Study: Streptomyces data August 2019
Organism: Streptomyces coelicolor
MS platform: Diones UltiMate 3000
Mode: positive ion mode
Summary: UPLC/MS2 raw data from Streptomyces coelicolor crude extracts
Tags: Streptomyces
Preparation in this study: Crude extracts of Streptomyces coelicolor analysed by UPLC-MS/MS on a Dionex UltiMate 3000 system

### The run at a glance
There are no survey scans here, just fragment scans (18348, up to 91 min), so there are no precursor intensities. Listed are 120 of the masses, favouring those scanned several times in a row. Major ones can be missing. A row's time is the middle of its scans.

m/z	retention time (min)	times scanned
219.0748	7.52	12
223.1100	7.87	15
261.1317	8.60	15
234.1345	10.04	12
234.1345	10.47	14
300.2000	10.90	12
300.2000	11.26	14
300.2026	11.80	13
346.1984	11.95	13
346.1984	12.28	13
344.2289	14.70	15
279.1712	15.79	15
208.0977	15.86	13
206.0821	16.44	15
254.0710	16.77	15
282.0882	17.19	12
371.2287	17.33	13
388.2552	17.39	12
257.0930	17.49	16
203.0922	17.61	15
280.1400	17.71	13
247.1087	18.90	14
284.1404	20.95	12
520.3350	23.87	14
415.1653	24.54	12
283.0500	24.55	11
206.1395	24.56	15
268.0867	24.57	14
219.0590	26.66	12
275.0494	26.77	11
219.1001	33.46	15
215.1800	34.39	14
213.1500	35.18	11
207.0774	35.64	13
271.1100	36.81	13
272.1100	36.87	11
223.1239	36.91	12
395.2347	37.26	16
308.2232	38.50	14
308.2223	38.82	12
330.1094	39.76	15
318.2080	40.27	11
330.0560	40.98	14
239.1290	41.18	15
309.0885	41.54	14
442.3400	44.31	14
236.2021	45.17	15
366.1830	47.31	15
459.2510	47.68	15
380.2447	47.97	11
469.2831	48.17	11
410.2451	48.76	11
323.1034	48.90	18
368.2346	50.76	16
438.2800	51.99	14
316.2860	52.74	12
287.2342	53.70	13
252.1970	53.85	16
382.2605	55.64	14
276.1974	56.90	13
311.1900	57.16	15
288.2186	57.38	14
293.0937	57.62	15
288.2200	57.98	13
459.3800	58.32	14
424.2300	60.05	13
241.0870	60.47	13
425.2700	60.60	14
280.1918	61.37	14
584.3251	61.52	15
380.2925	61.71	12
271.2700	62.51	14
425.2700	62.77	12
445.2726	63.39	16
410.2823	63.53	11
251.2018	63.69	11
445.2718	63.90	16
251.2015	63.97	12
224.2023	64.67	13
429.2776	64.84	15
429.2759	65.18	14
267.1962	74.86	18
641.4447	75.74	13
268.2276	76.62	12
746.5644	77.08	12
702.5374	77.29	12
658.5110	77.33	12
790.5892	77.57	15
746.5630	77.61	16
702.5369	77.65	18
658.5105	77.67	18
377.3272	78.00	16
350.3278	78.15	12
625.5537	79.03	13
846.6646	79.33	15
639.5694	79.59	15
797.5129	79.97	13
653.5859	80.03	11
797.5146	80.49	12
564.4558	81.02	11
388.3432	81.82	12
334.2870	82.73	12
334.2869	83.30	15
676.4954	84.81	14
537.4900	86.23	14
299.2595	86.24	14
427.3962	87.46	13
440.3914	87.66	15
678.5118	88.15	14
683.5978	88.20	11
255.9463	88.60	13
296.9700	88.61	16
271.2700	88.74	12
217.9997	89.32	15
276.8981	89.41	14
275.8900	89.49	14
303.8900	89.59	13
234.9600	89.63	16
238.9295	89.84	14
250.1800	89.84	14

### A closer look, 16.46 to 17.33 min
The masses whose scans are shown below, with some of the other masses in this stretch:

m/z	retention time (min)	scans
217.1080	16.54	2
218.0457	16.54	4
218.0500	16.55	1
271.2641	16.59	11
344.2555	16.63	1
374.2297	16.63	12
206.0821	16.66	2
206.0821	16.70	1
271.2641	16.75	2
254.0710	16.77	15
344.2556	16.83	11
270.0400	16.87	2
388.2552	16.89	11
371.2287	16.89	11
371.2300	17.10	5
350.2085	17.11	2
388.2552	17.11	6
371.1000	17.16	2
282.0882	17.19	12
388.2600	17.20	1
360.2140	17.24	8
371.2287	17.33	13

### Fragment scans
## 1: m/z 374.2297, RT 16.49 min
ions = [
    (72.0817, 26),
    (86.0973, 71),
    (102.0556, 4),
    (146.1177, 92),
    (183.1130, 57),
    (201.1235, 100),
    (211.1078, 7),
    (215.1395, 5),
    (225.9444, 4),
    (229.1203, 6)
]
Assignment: Likely formula C17H31N3O6 ([M+H]+, ion C17H32N3O6+). Confidence 0.97. Class: Polypeptides.
Assigned peaks: 72.0817: C4H10N+ | 86.0973: C5H12N+ | 102.0556: C4H8NO2+ | 146.1177: C7H16NO2+ | 183.1130: C9H15N2O2+ | 215.1395: C10H19N2O3+ | 229.1203: C10H17N2O4+

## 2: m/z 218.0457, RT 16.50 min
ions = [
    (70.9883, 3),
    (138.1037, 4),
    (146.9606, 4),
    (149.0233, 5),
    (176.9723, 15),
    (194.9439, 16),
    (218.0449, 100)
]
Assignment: Reads as inorganic or metal-containing ion. Confidence 0.80.

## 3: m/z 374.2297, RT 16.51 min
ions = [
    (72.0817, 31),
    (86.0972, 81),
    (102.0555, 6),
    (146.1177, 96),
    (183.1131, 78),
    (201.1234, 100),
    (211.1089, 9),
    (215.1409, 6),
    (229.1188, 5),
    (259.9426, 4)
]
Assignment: Likely formula C17H31N3O6 ([M+H]+, ion C17H32N3O6+). Confidence 0.96. Class: Polypeptides.
Assigned peaks: 72.0817: C4H10N+ | 86.0972: C5H12N+ | 102.0555: C4H8NO2+ | 146.1177: C7H16NO2+ | 183.1131: C9H15N2O2+ | 211.1089: C10H15N2O3+ | 215.1409: C10H19N2O3+ | 229.1188: C10H17N2O4+

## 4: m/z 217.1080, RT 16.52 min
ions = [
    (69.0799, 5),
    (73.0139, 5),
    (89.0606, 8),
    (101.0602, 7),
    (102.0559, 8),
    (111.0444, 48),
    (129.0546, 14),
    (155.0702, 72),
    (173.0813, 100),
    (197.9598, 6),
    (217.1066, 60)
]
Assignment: Small ions: 101.0602 C5H9O2+, 89.0606 C4H9O2+.

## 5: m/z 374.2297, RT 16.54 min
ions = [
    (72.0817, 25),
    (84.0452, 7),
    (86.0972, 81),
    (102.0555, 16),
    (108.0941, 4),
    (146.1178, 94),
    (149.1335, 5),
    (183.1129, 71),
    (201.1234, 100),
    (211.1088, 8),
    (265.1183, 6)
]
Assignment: Likely formula C17H31N3O6 ([M+H]+, ion C17H32N3O6+). Confidence 0.96. Class: Polypeptides.
Assigned peaks: 72.0817: C4H10N+ | 84.0452: C4H6NO+ | 86.0972: C5H12N+ | 102.0555: C4H8NO2+ | 146.1178: C7H16NO2+ | 149.1335: C11H17+ | 183.1129: C9H15N2O2+ | 211.1088: C10H15N2O3+

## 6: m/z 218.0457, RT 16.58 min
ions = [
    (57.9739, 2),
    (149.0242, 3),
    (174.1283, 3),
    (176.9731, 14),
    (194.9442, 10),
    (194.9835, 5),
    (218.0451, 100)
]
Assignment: Reads as inorganic or metal-containing ion. Confidence 0.80.

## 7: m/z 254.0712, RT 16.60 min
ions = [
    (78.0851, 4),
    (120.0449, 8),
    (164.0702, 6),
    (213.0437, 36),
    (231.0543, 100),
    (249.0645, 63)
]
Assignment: Reads as metal adduct ion. Confidence 0.73.

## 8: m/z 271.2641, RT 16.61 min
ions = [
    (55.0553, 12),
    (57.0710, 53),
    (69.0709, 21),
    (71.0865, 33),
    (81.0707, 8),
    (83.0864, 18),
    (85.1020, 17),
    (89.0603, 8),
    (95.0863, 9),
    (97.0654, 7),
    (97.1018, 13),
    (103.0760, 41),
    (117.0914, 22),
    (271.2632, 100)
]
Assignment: Small ions: 117.0914 C6H13O2+, 103.0760 C5H11O2+, 97.1018 C7H13+, 89.0603 C4H9O2+, 85.1020 C6H13+, 83.0864 C6H11+, 71.0865 C5H11+, 69.0709 C5H9+.

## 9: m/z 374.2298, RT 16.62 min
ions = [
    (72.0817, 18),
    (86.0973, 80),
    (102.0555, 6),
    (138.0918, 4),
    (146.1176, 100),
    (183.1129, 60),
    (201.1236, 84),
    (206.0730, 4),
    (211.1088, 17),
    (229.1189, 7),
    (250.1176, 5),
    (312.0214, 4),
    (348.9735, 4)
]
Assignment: Likely formula C17H31N3O6 ([M+H]+, ion C17H32N3O6+). Confidence 0.96.
Assigned peaks: 72.0817: C4H10N+ | 86.0973: C5H12N+ | 102.0555: C4H8NO2+ | 138.0918: C8H12NO+ | 146.1176: C7H16NO2+ | 201.1236: C9H17N2O3+ | 211.1088: C10H15N2O3+ | 229.1189: C10H17N2O4+

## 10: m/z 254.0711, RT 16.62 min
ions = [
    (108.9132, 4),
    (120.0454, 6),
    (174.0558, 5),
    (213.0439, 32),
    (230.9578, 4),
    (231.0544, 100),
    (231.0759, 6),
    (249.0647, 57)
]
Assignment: Reads as metal adduct ion. Confidence 0.73.

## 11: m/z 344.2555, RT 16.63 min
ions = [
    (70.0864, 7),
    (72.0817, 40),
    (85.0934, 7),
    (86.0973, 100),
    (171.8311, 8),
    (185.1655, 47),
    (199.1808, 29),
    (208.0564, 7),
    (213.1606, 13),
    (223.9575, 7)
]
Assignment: Likely formula C17H33N3O4 ([M+H]+, ion C17H34N3O4+). Confidence 0.96.
Possible structures for C17H33N3O4 [M+H]+ (probability): 6% Val-Ile-Ile, CCC(C)C(NC(=O)C(NC(=O)C(N)C(C)C)C(C)CC)C(=O)O | 4% Val-Ile-Leu, CCC(C)C(NC(=O)C(N)C(C)C)C(=O)NC(CC(C)C)C(=O)O | 3% Val-Leu-Ile, CCC(C)C(NC(=O)C(CC(C)C)NC(=O)C(N)C(C)C)C(=O)O | 87% something else
Assigned peaks: 72.0817: C4H10N+ | 86.0973: C5H12N+ | 185.1655: C10H21N2O+ | 199.1808: C11H23N2O+ | 213.1606: C11H21N2O2+

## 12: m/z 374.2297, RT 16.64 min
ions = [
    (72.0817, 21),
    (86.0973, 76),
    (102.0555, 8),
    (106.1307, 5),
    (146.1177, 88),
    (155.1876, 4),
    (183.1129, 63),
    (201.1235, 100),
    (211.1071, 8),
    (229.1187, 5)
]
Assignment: Likely formula C17H31N3O6 ([M+H]+, ion C17H32N3O6+). Confidence 0.97. Class: Polypeptides.
Assigned peaks: 72.0817: C4H10N+ | 86.0973: C5H12N+ | 102.0555: C4H8NO2+ | 146.1177: C7H16NO2+ | 229.1187: C10H17N2O4+

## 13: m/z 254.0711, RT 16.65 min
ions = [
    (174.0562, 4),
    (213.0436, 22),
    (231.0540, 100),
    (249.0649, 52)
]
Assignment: Reads as metal adduct ion. Confidence 0.73.

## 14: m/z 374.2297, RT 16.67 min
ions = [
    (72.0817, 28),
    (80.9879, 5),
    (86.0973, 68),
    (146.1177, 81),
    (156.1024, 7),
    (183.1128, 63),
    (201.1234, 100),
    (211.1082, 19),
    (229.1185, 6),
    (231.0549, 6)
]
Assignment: Likely formula C17H31N3O6 ([M+H]+, ion C17H32N3O6+). Confidence 0.97.
Assigned peaks: 72.0817: C4H10N+ | 86.0973: C5H12N+ | 146.1177: C7H16NO2+ | 156.1024: C8H14NO2+ | 211.1082: C10H15N2O3+

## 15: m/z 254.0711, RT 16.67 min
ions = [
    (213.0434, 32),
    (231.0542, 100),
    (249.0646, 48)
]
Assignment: Reads as metal adduct ion. Confidence 0.73.

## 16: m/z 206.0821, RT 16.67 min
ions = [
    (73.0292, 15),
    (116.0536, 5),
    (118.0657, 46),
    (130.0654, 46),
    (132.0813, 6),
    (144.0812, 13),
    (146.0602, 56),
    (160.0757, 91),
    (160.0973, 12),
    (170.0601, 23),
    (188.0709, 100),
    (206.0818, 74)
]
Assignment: [M+H]+ of C11H11NO3, probably Indolelactic acid, O=C(O)C(O)Cc1c[nH]c2ccccc12. Confidence 0.90. Class: Indoles and derivatives.
Possible structures for C11H11NO3 [M+H]+ (probability): 90% Indolelactic acid, O=C(O)C(O)Cc1c[nH]c2ccccc12 | 10% something else
Assigned peaks: 73.0292: C3H5O2+ | 118.0657: C8H8N+ (C3H4O3 lost) | 130.0654: C9H8N+ indolylmethyl (quinolinium) | 132.0813: C9H10N+ (C2H2O3 lost) | 144.0812: C10H10N+ (CH2O3 lost) | 146.0602: C9H8NO+ (C2H4O2 lost) | 160.0757: C10H10NO+ (CH2O2 lost) | 170.0601: C11H8NO+ (2 H2O lost) | 188.0709: C11H10NO2+ (H2O lost) | 206.0818: precursor

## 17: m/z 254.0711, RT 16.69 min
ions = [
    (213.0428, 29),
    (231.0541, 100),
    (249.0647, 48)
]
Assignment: Reads as metal adduct ion. Confidence 0.73.

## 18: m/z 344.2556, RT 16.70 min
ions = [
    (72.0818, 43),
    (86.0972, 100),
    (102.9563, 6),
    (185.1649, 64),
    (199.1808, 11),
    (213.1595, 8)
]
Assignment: Likely formula C17H33N3O4 ([M+H]+, ion C17H34N3O4+). Confidence 0.98.
Possible structures for C17H33N3O4 [M+H]+ (probability): 6% Val-Ile-Ile, CCC(C)C(NC(=O)C(NC(=O)C(N)C(C)C)C(C)CC)C(=O)O | 4% Val-Ile-Leu, CCC(C)C(NC(=O)C(N)C(C)C)C(=O)NC(CC(C)C)C(=O)O | 3% Val-Leu-Ile, CCC(C)C(NC(=O)C(CC(C)C)NC(=O)C(N)C(C)C)C(=O)O | 87% something else
Assigned peaks: 72.0818: C4H10N+ | 86.0972: C5H12N+ | 199.1808: C11H23N2O+

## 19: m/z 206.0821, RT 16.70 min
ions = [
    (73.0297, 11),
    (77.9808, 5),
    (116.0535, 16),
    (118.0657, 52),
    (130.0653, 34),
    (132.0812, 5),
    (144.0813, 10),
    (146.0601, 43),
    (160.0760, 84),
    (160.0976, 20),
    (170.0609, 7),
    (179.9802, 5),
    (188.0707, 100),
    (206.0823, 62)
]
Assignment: Best ion formula, uncertain: C11H12NO3+. The call may need more than this one scan. Confidence 0.63.
Possible structures for C11H11NO3 [M+H]+ (probability): 41% Indolelactic acid, O=C(O)C(O)Cc1c[nH]c2ccccc12 | 59% something else
Assigned peaks: 73.0297: C3H5O2+ | 118.0657: C8H8N+ (C3H4O3 lost) | 130.0653: C9H8N+ (C2H4O3 lost) | 132.0812: C9H10N+ (C2H2O3 lost) | 144.0813: C10H10N+ (CH2O3 lost) | 146.0601: C9H8NO+ (C2H4O2 lost) | 160.0760: C10H10NO+ (CH2O2 lost) | 170.0609: C11H8NO+ (2 H2O lost) | 206.0823: precursor

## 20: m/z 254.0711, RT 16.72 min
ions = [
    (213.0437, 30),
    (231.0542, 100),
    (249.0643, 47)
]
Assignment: Reads as metal adduct ion. Confidence 0.73.

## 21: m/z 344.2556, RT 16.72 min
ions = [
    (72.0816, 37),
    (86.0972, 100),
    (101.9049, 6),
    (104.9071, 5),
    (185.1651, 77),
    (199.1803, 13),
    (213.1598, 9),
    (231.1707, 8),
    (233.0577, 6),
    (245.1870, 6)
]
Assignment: Tentatively Val-Leu-Ile, CCC(C)C(NC(=O)C(CC(C)C)NC(=O)C(N)C(C)C)C(=O)O or a related isomer (C17H33N3O4, [M+H]+). Confidence 0.51. Class: Polypeptides.
Assigned peaks: 72.0816: C4H10N+ | 86.0972: C5H12N+ | 185.1651: C10H21N2O+ | 245.1870: C12H25N2O3+ (C5H9NO lost)

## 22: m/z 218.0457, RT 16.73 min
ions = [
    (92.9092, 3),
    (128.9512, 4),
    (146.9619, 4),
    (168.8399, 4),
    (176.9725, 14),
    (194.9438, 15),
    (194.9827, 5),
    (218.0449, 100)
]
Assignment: Reads as inorganic or metal-containing ion. Confidence 0.80.

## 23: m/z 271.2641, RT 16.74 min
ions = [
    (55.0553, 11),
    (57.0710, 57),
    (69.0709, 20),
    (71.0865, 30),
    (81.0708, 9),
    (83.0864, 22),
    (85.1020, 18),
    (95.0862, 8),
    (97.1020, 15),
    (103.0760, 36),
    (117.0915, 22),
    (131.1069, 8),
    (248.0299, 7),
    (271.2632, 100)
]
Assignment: Small ions: 117.0915 C6H13O2+, 103.0760 C5H11O2+, 97.1020 C7H13+, 85.1020 C6H13+, 83.0864 C6H11+, 71.0865 C5H11+, 69.0709 C5H9+.

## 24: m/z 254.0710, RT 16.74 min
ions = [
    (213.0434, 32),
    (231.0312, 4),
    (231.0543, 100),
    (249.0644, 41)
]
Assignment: Reads as metal adduct ion. Confidence 0.73.

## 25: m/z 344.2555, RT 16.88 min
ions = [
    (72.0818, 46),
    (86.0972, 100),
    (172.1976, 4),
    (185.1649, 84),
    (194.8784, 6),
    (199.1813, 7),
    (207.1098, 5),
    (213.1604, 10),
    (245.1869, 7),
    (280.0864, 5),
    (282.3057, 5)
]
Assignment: Likely formula C17H33N3O4 ([M+H]+, ion C17H34N3O4+). Confidence 0.98. Class: Polypeptides.
Possible structures for C17H33N3O4 [M+H]+ (probability): 6% Val-Ile-Ile, CCC(C)C(NC(=O)C(NC(=O)C(N)C(C)C)C(C)CC)C(=O)O | 4% Val-Ile-Leu, CCC(C)C(NC(=O)C(N)C(C)C)C(=O)NC(CC(C)C)C(=O)O | 3% Val-Leu-Ile, CCC(C)C(NC(=O)C(CC(C)C)NC(=O)C(N)C(C)C)C(=O)O | 87% something else
Assigned peaks: 72.0818: C4H10N+ | 86.0972: C5H12N+ | 199.1813: C11H23N2O+ | 213.1604: C11H21N2O2+ | 245.1869: C12H25N2O3+ (C5H9NO lost)

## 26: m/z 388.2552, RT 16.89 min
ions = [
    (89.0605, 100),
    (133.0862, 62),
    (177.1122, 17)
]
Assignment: [M+NH4]+ of C16H34O9: Octaethylene glycol, OCCOCCOCCOCCOCCOCCOCCOCCO. Confidence 0.91.
Possible structures for C16H34O9 [M+NH4]+ (probability): 91% Octaethylene glycol, OCCOCCOCCOCCOCCOCCOCCOCCO | 9% something else
Assigned peaks: 89.0605: C4H9O2+ | 133.0862: C6H13O3+

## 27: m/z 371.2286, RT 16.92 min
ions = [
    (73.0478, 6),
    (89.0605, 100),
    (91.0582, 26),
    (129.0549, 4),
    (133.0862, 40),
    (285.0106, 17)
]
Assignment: Comes out with scan 26, and together they fit one molecule, C16H34O9, as [M+NH4]+ there and [M+H]+ here. [M+H]+ of C16H34O9, probably Octaethylene glycol, OCCOCCOCCOCCOCCOCCOCCOCCO. Confidence 0.87.
Possible structures for C16H34O9 [M+H]+ (probability): 87% Octaethylene glycol, OCCOCCOCCOCCOCCOCCOCCOCCO | 13% something else
Assigned peaks: 89.0605: C4H9O2+ | 129.0549: C6H9O3+ | 133.0862: C6H13O3+

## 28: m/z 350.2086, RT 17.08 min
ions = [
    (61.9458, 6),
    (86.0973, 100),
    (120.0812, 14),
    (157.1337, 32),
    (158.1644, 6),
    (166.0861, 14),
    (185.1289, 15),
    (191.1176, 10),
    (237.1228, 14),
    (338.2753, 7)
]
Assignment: Best ion formula, uncertain: C18H28N3O4+. The call may need more than this one scan. Confidence 0.59.
Assigned peaks: 86.0973: C5H12N+ | 120.0812: C8H10N+ | 157.1337: C8H17N2O+ | 185.1289: C9H17N2O2+

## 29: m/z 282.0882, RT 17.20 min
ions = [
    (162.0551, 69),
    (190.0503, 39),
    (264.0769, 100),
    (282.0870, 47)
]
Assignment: Likely formula C15H11N3O3 ([M+H]+, ion C15H12N3O3+). Confidence 0.84.
Possible structures for C15H11N3O3 [M+H]+ (probability): 7% O=C(Nc1ncccc1O)c1cc(=O)c2ccccc2[nH]1 (in silico) | 6% O=C(Nc1ncccc1O)c1cc2ccccc2c(=O)[nH]1 (in silico) | 87% something else
Assigned peaks: 162.0551: C9H8NO2+ | 190.0503: C10H8NO3+ (C5H4N2 lost) | 282.0870: precursor

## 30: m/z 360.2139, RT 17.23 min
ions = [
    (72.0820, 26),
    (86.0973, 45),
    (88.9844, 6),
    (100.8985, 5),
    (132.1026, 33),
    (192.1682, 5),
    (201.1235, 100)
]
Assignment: Likely formula C16H29N3O6 ([M+H]+, ion C16H30N3O6+). Confidence 1.00.
Assigned peaks: 72.0820: C4H10N+ | 86.0973: C5H12N+ | 132.1026: C6H14NO2+

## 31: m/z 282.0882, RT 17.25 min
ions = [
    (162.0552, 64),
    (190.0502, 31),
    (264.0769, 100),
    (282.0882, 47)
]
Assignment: Likely formula C15H11N3O3 ([M+H]+, ion C15H12N3O3+).

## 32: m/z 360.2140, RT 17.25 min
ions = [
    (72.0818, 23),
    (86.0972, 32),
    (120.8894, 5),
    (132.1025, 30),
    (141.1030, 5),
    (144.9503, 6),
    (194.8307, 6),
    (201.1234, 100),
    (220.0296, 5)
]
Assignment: The ion is C16H30N3O6+. This scan alone may not settle the call.

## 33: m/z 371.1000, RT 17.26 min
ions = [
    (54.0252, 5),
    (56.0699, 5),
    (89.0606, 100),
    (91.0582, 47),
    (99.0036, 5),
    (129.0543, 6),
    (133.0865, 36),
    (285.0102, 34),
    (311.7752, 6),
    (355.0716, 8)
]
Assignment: Small ions: 133.0865 C6H13O3+, 89.0606 C4H9O2+. Often a marker: 133.0865 (polyethylene glycol unit), 89.0606 (polyethylene glycol unit); isomers are possible.

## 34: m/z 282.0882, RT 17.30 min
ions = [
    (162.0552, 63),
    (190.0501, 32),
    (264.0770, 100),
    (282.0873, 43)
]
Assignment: Likely formula C15H11N3O3 ([M+H]+, ion C15H12N3O3+).

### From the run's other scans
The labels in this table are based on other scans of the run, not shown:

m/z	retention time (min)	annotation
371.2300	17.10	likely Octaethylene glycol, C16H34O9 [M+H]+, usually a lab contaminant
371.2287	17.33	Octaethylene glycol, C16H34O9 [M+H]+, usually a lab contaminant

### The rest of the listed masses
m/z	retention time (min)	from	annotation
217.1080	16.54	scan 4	not assigned
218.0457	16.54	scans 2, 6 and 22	probably an inorganic or metal-containing ion
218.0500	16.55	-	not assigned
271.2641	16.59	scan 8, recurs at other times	not assigned (perhaps background, or a peak's tail)
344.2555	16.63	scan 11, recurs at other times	probably C17H33N3O4 [M+H]+ (perhaps background, or a peak's tail)
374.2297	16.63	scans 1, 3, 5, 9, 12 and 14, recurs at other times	probably C17H31N3O6 [M+H]+ (perhaps background, or a peak's tail)
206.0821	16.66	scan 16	likely Indolelactic acid, C11H11NO3 [M+H]+
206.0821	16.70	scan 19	tentatively C11H12NO3+
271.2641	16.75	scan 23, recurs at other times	not assigned (perhaps background, or a peak's tail)
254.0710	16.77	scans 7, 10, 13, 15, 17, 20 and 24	probably a metal adduct ion
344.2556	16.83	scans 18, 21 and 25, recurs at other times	tentatively Val-Leu-Ile or an isomer, C17H33N3O4 [M+H]+ (perhaps background, or a peak's tail)
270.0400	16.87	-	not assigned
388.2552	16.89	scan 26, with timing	probably [M+NH4]+ of the molecule that gives 371.2287 (likely Octaethylene glycol), usually a lab contaminant
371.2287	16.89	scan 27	likely Octaethylene glycol, C16H34O9 [M+H]+, usually a lab contaminant
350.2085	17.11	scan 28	tentatively C18H28N3O4+
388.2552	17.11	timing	probably [M+NH4]+ of the molecule that gives 371.2300 (likely Octaethylene glycol), usually a lab contaminant
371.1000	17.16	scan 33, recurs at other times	not assigned (perhaps background, or a peak's tail)
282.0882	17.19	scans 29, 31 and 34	probably C15H11N3O3 [M+H]+
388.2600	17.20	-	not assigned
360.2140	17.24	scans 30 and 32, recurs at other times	probably C16H29N3O6 [M+H]+ (perhaps background, or a peak's tail)

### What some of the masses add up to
- At 16.89 min, 2 masses probably come from one molecule, likely Octaethylene glycol (C16H34O9), usually a lab contaminant: 371.2287 [M+H]+ and 388.2552 [M+NH4]+.
- At 17.10 min, 2 masses probably come from one molecule, likely Octaethylene glycol (C16H34O9), usually a lab contaminant: 371.2300 [M+H]+ and 388.2552 [M+NH4]+.